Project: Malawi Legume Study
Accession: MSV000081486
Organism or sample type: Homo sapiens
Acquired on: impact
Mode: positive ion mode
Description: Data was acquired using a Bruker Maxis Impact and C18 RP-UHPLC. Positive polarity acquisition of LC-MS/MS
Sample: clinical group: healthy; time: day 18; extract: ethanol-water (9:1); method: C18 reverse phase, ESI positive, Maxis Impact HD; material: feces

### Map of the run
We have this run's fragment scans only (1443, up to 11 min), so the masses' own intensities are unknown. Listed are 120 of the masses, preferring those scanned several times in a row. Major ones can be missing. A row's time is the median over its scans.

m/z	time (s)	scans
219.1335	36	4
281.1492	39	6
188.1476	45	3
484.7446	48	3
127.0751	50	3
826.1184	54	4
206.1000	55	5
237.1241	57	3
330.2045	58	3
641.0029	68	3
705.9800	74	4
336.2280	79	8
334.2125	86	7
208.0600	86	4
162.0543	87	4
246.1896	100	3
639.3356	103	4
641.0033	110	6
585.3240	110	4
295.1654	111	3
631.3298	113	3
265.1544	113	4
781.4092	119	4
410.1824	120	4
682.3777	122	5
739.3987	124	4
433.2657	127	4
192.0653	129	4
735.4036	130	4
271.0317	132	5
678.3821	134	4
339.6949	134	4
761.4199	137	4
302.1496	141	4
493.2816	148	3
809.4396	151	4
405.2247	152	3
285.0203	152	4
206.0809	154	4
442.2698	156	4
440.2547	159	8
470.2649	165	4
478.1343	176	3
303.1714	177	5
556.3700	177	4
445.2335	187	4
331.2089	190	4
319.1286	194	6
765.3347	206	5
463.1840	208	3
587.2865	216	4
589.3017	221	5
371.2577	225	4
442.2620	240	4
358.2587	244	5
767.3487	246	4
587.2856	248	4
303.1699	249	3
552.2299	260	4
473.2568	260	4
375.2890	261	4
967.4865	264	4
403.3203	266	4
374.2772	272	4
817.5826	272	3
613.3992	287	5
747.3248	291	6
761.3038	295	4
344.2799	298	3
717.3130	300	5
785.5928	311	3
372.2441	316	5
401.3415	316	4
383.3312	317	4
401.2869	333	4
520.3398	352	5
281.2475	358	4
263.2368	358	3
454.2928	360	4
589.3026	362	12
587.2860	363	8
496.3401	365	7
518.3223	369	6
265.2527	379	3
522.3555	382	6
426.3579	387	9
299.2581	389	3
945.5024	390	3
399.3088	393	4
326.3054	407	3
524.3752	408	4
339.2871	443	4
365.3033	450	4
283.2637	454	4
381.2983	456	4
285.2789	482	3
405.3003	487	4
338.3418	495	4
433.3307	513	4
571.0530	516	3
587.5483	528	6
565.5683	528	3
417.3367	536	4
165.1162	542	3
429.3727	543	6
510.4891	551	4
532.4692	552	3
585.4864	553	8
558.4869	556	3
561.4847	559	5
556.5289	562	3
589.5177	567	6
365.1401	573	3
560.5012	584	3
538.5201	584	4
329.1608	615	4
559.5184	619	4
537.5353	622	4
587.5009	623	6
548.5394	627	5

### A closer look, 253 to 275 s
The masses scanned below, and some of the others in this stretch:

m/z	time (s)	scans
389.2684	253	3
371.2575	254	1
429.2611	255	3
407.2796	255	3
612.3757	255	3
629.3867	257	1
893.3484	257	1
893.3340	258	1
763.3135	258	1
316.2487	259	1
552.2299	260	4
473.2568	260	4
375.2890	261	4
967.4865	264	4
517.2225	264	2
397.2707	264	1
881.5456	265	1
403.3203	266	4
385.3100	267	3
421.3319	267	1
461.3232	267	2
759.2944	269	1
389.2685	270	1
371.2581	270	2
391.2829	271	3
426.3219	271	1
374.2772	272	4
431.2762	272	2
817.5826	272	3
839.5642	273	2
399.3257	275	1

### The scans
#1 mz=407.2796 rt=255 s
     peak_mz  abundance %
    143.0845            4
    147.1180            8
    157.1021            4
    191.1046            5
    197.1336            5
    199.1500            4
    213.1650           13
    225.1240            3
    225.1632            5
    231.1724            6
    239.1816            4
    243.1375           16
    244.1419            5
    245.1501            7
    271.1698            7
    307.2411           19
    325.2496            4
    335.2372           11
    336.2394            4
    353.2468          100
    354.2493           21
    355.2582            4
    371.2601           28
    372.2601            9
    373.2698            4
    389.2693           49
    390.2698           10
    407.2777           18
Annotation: Ion formula C24H39O5+; adduct and structure open. This scan alone may not settle the call.

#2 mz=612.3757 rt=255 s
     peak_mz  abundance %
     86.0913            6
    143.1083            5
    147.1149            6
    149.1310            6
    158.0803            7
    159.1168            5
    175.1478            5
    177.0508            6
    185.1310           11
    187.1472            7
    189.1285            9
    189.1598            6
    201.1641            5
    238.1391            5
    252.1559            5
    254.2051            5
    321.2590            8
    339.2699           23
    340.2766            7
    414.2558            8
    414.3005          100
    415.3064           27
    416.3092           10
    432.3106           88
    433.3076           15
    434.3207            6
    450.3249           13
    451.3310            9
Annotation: C32H54NO10+; most likely C32H53NO10 as [M+H]+. No structure assigned. Confidence 0.89. Class: Steroids and steroid derivatives. This scan alone may not settle the call.
Fragment ions:
158.0803: C7H12NO3+
159.1168: C12H15+
175.1478: C13H19+
185.1310: C14H17+
187.1472: C14H19+
201.1641: C15H21+
414.3005: C26H40NO3+
432.3106: C26H42NO4+
433.3076: C30H41O2+
Ranked candidates for C32H53NO10 [M+H]+:
CC(CCC(=O)NCC(=O)O)C1CCC2C3CCC4CC(OC5OC(CO)C(O)C(O)C5O)CCC4(C)C3CC(O)C12C (0.19)
CC(CCC(=O)NCC(=O)O)C1CCC2C3C(O)CC4CC(OC5OC(CO)C(O)C(O)C5O)CCC4(C)C3CCC12C (in silico) (0.07)
CC(CCC(=O)NCC(=O)O)C1CCC2C3CCC4CC(O)CCC4(C)C3CC(OC3OC(CO)C(O)C(O)C3O)C12C (in silico) (0.03)
something else (0.71)

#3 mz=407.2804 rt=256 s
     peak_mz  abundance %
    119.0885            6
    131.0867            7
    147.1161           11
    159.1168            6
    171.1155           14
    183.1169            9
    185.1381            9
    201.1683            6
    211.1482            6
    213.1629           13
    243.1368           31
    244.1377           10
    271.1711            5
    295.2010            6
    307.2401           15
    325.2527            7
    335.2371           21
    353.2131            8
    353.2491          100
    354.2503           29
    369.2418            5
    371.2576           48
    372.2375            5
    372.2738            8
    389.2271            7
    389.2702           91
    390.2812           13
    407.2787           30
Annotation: Ion formula C24H39O5+; adduct and structure open. This scan alone may not settle the call.

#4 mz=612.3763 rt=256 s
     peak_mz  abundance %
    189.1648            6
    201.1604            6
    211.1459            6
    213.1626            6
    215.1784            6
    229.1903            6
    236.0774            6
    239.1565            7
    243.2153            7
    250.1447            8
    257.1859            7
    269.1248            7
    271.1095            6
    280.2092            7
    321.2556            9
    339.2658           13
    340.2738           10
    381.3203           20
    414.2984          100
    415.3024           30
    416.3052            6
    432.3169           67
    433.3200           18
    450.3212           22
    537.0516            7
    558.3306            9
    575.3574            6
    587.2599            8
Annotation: Ion formula C32H54NO10+; adduct and structure open. This scan alone may not settle the call.

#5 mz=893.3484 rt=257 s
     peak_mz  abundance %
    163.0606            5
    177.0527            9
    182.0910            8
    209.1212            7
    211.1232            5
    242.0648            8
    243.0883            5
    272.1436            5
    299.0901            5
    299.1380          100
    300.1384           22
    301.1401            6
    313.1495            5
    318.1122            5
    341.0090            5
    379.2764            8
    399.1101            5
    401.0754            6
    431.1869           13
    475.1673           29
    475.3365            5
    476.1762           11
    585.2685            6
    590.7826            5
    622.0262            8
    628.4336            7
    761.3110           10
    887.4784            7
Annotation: C44H53N4O16+; most likely C44H52N4O16 as [M+H]+. No structure assigned. This scan alone may not settle the call. Confidence 0.71.
Fragment ions:
182.0910: C8H12N3O2+
211.1232: C14H15N2+
242.0648: C10H12NO6+
299.0901: C17H15O5+
299.1380: C17H19N2O3+
318.1122: C20H16NO3+
341.0090: C8H9N2O13+
401.0754: C22H13N2O6+
761.3110: C37H49N2O15+

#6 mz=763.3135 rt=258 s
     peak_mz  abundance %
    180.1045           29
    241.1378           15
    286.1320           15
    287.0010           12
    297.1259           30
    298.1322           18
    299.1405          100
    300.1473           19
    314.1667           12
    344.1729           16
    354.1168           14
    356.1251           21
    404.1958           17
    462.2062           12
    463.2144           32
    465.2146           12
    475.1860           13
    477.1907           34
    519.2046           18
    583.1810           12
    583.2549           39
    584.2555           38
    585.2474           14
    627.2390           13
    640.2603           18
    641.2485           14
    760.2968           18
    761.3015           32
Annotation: Ion formula probably C36H52NaO16+. Confidence 0.80.
Fragment ions:
286.1320: C19H19NaO+•
287.0010: C8H8NaO10+
297.1259: C22H17O+
298.1322: C20H19NaO+•
299.1405: C20H20NaO+
300.1473: C20H21NaO+•
314.1667: C23H22O+•
344.1729: C22H25NaO2+•
356.1251: C20H20O6+•
463.2144: C19H36NaO11+
583.2549: C23H44NaO15+
627.2390: C31H40NaO12+

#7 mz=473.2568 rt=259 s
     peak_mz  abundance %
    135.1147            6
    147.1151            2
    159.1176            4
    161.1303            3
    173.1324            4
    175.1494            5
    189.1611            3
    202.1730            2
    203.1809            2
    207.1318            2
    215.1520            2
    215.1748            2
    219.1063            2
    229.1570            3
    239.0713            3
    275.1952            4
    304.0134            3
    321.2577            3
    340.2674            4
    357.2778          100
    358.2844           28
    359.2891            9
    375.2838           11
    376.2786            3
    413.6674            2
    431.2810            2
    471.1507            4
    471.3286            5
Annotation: Ion formula C24H41O7S+; adduct and structure open. This scan alone may not settle the call. Much of the strong signal is not assigned to this ion.

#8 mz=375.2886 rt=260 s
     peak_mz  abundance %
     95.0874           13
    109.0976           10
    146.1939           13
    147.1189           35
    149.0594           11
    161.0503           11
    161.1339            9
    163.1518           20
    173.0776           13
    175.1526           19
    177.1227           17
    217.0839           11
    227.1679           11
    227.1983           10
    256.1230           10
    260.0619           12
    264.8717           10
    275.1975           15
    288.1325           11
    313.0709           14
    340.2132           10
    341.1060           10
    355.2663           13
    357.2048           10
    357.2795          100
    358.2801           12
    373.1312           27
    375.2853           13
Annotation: Ion formula C24H39O3+; adduct and structure open. Much of the strong signal is not assigned to this ion.

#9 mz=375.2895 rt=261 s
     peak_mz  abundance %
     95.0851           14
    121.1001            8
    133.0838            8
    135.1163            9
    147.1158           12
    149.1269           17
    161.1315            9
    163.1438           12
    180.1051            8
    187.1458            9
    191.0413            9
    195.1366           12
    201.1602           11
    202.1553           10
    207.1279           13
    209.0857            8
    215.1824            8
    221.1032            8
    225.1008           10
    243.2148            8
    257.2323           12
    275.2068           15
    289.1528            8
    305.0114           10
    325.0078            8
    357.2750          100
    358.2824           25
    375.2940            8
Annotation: Ion formula C24H39O3+; adduct and structure open.

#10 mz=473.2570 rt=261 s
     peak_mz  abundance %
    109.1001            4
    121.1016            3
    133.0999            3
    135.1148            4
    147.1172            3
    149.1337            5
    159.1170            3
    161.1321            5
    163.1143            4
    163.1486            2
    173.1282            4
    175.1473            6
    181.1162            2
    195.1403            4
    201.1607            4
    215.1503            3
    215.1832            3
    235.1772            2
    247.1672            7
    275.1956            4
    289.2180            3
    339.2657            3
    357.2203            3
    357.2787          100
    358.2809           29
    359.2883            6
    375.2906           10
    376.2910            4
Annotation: Ion formula C24H41O7S+; adduct and structure open. This scan alone may not settle the call.

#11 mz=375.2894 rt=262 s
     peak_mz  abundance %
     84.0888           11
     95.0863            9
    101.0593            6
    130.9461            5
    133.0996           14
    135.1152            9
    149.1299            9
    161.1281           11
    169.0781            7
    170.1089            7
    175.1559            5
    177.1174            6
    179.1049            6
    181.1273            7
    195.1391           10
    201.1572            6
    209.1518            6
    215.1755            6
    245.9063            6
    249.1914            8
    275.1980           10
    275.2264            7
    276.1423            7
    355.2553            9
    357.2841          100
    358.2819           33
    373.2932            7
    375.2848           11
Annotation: Ion formula C24H39O3+; adduct and structure open.

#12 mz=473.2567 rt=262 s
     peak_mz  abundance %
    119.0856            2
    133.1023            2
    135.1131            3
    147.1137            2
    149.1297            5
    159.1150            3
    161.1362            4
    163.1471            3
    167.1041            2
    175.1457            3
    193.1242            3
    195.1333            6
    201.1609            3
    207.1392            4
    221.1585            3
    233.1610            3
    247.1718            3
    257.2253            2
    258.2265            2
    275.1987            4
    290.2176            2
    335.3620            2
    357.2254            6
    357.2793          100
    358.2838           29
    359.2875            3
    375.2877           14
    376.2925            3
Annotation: Ion formula C24H41O7S+; adduct and structure open. This scan alone may not settle the call.

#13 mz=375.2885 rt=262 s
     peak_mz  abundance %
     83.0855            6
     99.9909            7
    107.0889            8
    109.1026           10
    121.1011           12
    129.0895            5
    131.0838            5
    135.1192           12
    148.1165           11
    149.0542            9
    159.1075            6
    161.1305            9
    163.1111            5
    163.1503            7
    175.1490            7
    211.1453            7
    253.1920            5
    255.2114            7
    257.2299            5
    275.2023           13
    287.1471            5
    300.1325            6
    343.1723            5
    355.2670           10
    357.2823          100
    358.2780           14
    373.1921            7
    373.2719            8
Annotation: Ion formula C24H39O3+; adduct and structure open.

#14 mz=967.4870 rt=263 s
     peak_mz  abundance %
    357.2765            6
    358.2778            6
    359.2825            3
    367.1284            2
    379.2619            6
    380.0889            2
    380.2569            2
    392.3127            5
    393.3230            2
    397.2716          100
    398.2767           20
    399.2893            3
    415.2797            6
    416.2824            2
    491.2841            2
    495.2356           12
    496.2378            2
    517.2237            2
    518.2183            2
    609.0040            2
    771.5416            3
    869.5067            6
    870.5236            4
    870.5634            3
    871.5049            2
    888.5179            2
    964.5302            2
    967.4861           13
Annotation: Ion formula C48H80NaO14S2+; adduct and structure open. Confidence 1.00. Class: Steroids and steroid derivatives.
Fragment ions:
357.2765: C22H38NaO2+
415.2797: C24H40NaO4+
869.5067: C46H77O13S+ (C2H3NaOS lost)
967.4861: C48H80NaO14S2+ (precursor)

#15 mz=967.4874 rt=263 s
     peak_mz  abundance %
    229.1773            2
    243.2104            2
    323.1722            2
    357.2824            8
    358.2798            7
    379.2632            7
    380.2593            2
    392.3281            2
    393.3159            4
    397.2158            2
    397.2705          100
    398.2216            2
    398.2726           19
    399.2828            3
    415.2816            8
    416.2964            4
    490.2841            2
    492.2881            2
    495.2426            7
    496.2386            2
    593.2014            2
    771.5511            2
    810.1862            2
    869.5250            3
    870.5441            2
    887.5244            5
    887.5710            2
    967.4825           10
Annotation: Ion formula C48H80NaO14S2+; adduct and structure open. Confidence 1.00. Class: Steroids and steroid derivatives.
Fragment ions:
357.2824: C21H41O2S+
393.3159: C23H46NaOS+
397.2705: C24H38NaO3+
415.2816: C24H40NaO4+
967.4825: C48H80NaO14S2+ (precursor)

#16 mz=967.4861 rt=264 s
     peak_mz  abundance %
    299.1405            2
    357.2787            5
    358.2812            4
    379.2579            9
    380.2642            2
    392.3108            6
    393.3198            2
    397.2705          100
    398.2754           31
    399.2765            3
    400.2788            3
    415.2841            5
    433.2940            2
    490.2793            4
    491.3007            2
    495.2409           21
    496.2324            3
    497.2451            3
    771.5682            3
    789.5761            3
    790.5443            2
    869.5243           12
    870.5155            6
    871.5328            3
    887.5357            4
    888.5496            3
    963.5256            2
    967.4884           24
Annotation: Ion formula C48H80NaO14S2+; adduct and structure open. Confidence 1.00. Class: Steroids and steroid derivatives.
Fragment ions:
357.2787: C24H37O2+
397.2705: C24H38NaO3+
967.4884: C48H80NaO14S2+ (precursor)

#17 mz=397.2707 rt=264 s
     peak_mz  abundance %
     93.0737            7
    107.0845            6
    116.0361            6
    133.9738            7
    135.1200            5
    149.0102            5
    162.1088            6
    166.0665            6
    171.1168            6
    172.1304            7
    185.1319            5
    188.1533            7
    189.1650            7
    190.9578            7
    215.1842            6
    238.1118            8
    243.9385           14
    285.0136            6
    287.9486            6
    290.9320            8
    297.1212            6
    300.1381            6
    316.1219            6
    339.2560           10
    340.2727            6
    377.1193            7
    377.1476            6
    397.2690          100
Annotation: Ion formula C24H38NaO3+; adduct and structure open. Another ion of the same compound would help confirm this.

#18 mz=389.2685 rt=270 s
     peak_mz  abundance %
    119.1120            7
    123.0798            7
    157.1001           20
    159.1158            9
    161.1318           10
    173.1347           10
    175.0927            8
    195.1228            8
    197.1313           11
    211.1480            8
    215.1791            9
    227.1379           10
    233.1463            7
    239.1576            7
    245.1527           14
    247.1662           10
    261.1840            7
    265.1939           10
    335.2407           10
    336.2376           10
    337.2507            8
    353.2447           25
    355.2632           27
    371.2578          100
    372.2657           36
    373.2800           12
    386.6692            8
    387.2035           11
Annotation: Ion formula C24H37O4+; adduct and structure open. Confidence 0.99.
Fragment ions:
123.0798: C8H11O+
157.1001: C12H13+
159.1158: C12H15+
161.1318: C12H17+
197.1313: C15H17+
211.1480: C16H19+
215.1791: C16H23+
245.1527: C16H21O2+
261.1840: C17H25O2+
371.2578: C24H35O3+ (H2O lost)
372.2657: C24H36O3+•
Ranked candidates for C24H36O4 [M+H]+:
3,12-Diketocholanic acid, CC(CCC(=O)O)C1CCC2C3CCC4CC(=O)CCC4(C)C3CC(=O)C12C (0.25)
3beta-Hydroxy-11-oxo-5beta-chol-8-en-24-oic Acid, CC(CCC(=O)O)C1CCC2C3=C(C(=O)CC21C)C1(C)CCC(O)CC1CC3 (0.14)
3,11-Dioxo-5beta-cholan-24-oic Acid, CC(CCC(=O)O)C1CCC2C3CCC4CC(=O)CCC4(C)C3C(=O)CC12C (0.08)
3,7-Diketocholanic acid, CC(CCC(=O)O)C1CCC2C3C(=O)CC4CC(=O)CCC4(C)C3CCC12C (0.04)
7alpha-hydroxy-3-oxochol-4-en-24-oate, CC(CCC(=O)O)C1CCC2C3C(O)CC4=CC(=O)CCC4(C)C3CCC12C (0.03)
something else (0.46)

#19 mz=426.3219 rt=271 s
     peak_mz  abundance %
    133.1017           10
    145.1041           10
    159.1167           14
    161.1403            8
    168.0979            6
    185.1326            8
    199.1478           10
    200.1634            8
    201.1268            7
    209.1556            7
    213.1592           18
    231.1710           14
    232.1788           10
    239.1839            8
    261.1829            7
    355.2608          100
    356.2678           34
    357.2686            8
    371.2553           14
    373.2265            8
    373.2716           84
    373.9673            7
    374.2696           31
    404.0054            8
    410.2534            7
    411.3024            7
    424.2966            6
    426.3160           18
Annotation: Ion formula C24H44NO5+; adduct and structure open.

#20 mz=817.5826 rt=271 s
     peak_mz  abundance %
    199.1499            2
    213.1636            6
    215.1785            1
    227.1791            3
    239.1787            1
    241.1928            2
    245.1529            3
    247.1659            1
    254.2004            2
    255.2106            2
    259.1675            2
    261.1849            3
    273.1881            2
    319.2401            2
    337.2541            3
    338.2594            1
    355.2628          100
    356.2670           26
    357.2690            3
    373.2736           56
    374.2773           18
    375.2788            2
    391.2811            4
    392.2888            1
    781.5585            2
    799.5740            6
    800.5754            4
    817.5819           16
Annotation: Ion formula C48H81O10+; adduct and structure open. Confidence 1.00. Class: Steroids and steroid derivatives.
Fragment ions:
213.1636: C16H21+
355.2628: C24H35O2+
373.2736: C24H37O3+
817.5819: C48H81O10+ (precursor)

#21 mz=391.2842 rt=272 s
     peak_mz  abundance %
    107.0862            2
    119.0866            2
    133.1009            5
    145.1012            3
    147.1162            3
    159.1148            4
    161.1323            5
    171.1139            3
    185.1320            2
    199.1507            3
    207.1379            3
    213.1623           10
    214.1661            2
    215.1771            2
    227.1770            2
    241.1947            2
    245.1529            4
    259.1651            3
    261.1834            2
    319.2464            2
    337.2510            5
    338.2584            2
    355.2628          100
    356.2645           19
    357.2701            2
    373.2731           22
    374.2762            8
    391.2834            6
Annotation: Ion formula C24H39O4+; adduct and structure open. Confidence 1.00. Class: Steroids and steroid derivatives.
Fragment ions:
133.1009: C10H13+
161.1323: C12H17+
213.1623: C16H21+
245.1529: C16H21O2+
337.2510: C24H33O+ (3 H2O lost)
355.2628: C24H35O2+ (2 H2O lost)
373.2731: C24H37O3+ (H2O lost)
391.2834: C24H39O4+ (precursor)

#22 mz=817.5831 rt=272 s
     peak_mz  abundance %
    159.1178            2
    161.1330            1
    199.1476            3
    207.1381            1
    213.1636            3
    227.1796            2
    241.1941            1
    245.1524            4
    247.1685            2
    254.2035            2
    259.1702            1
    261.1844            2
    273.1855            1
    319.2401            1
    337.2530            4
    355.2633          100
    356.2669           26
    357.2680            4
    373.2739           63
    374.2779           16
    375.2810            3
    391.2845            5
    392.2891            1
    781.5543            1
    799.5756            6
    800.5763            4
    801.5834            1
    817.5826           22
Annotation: Ion formula C48H81O10+; adduct and structure open. Confidence 1.00. Class: Steroids and steroid derivatives.
Fragment ions:
245.1524: C16H21O2+
355.2633: C24H35O2+
373.2739: C24H37O3+
391.2845: C24H39O4+
817.5826: C48H81O10+ (precursor)

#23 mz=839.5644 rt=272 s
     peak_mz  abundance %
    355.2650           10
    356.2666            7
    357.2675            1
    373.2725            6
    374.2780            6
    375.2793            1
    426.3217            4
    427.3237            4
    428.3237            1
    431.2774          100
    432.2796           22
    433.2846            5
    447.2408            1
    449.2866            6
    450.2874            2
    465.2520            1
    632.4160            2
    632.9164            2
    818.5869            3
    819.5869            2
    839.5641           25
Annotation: Ion formula C48H80NaO10+; adduct and structure open. Confidence 1.00. Class: Steroids and steroid derivatives.
Fragment ions:
373.2725: C24H37O3+
431.2774: C26H39O5+
449.2866: C24H42NaO6+
839.5641: C48H80NaO10+ (precursor)

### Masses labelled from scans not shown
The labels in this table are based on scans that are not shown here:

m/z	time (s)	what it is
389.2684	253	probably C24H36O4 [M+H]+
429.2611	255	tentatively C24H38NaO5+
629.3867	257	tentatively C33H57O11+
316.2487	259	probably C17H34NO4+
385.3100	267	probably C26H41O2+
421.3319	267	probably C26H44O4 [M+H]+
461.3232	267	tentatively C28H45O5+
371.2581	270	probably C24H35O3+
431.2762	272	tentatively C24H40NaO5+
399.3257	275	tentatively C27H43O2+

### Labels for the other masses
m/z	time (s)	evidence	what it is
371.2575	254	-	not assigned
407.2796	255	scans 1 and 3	probably C24H39O5+
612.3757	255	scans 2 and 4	probably C32H53NO10 [M+H]+
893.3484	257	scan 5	probably C44H52N4O16 [M+H]+
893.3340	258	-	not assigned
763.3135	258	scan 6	tentatively C36H52NaO16+
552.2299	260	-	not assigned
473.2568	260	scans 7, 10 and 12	probably C24H41O7S+ (the spectrum may be mixed)
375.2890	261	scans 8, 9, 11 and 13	probably C24H39O3+ (the spectrum may be mixed)
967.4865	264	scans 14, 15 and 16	C48H80NaO14S2+
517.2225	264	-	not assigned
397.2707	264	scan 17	probably C24H38NaO3+
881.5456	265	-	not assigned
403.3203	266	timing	probably [M+H-H2O]+ of the molecule that gives 421.3319 (C26H44O4)
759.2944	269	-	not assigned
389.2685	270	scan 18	C24H37O4+
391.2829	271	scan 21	C24H39O4+
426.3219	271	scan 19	probably C24H44NO5+
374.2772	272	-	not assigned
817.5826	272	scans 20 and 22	C48H81O10+
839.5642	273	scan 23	C48H80NaO10+

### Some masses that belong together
- At 267 s, 2 masses probably come from one molecule, C26H44O4: 421.3319 [M+H]+ and 403.3203 [M+H-H2O]+.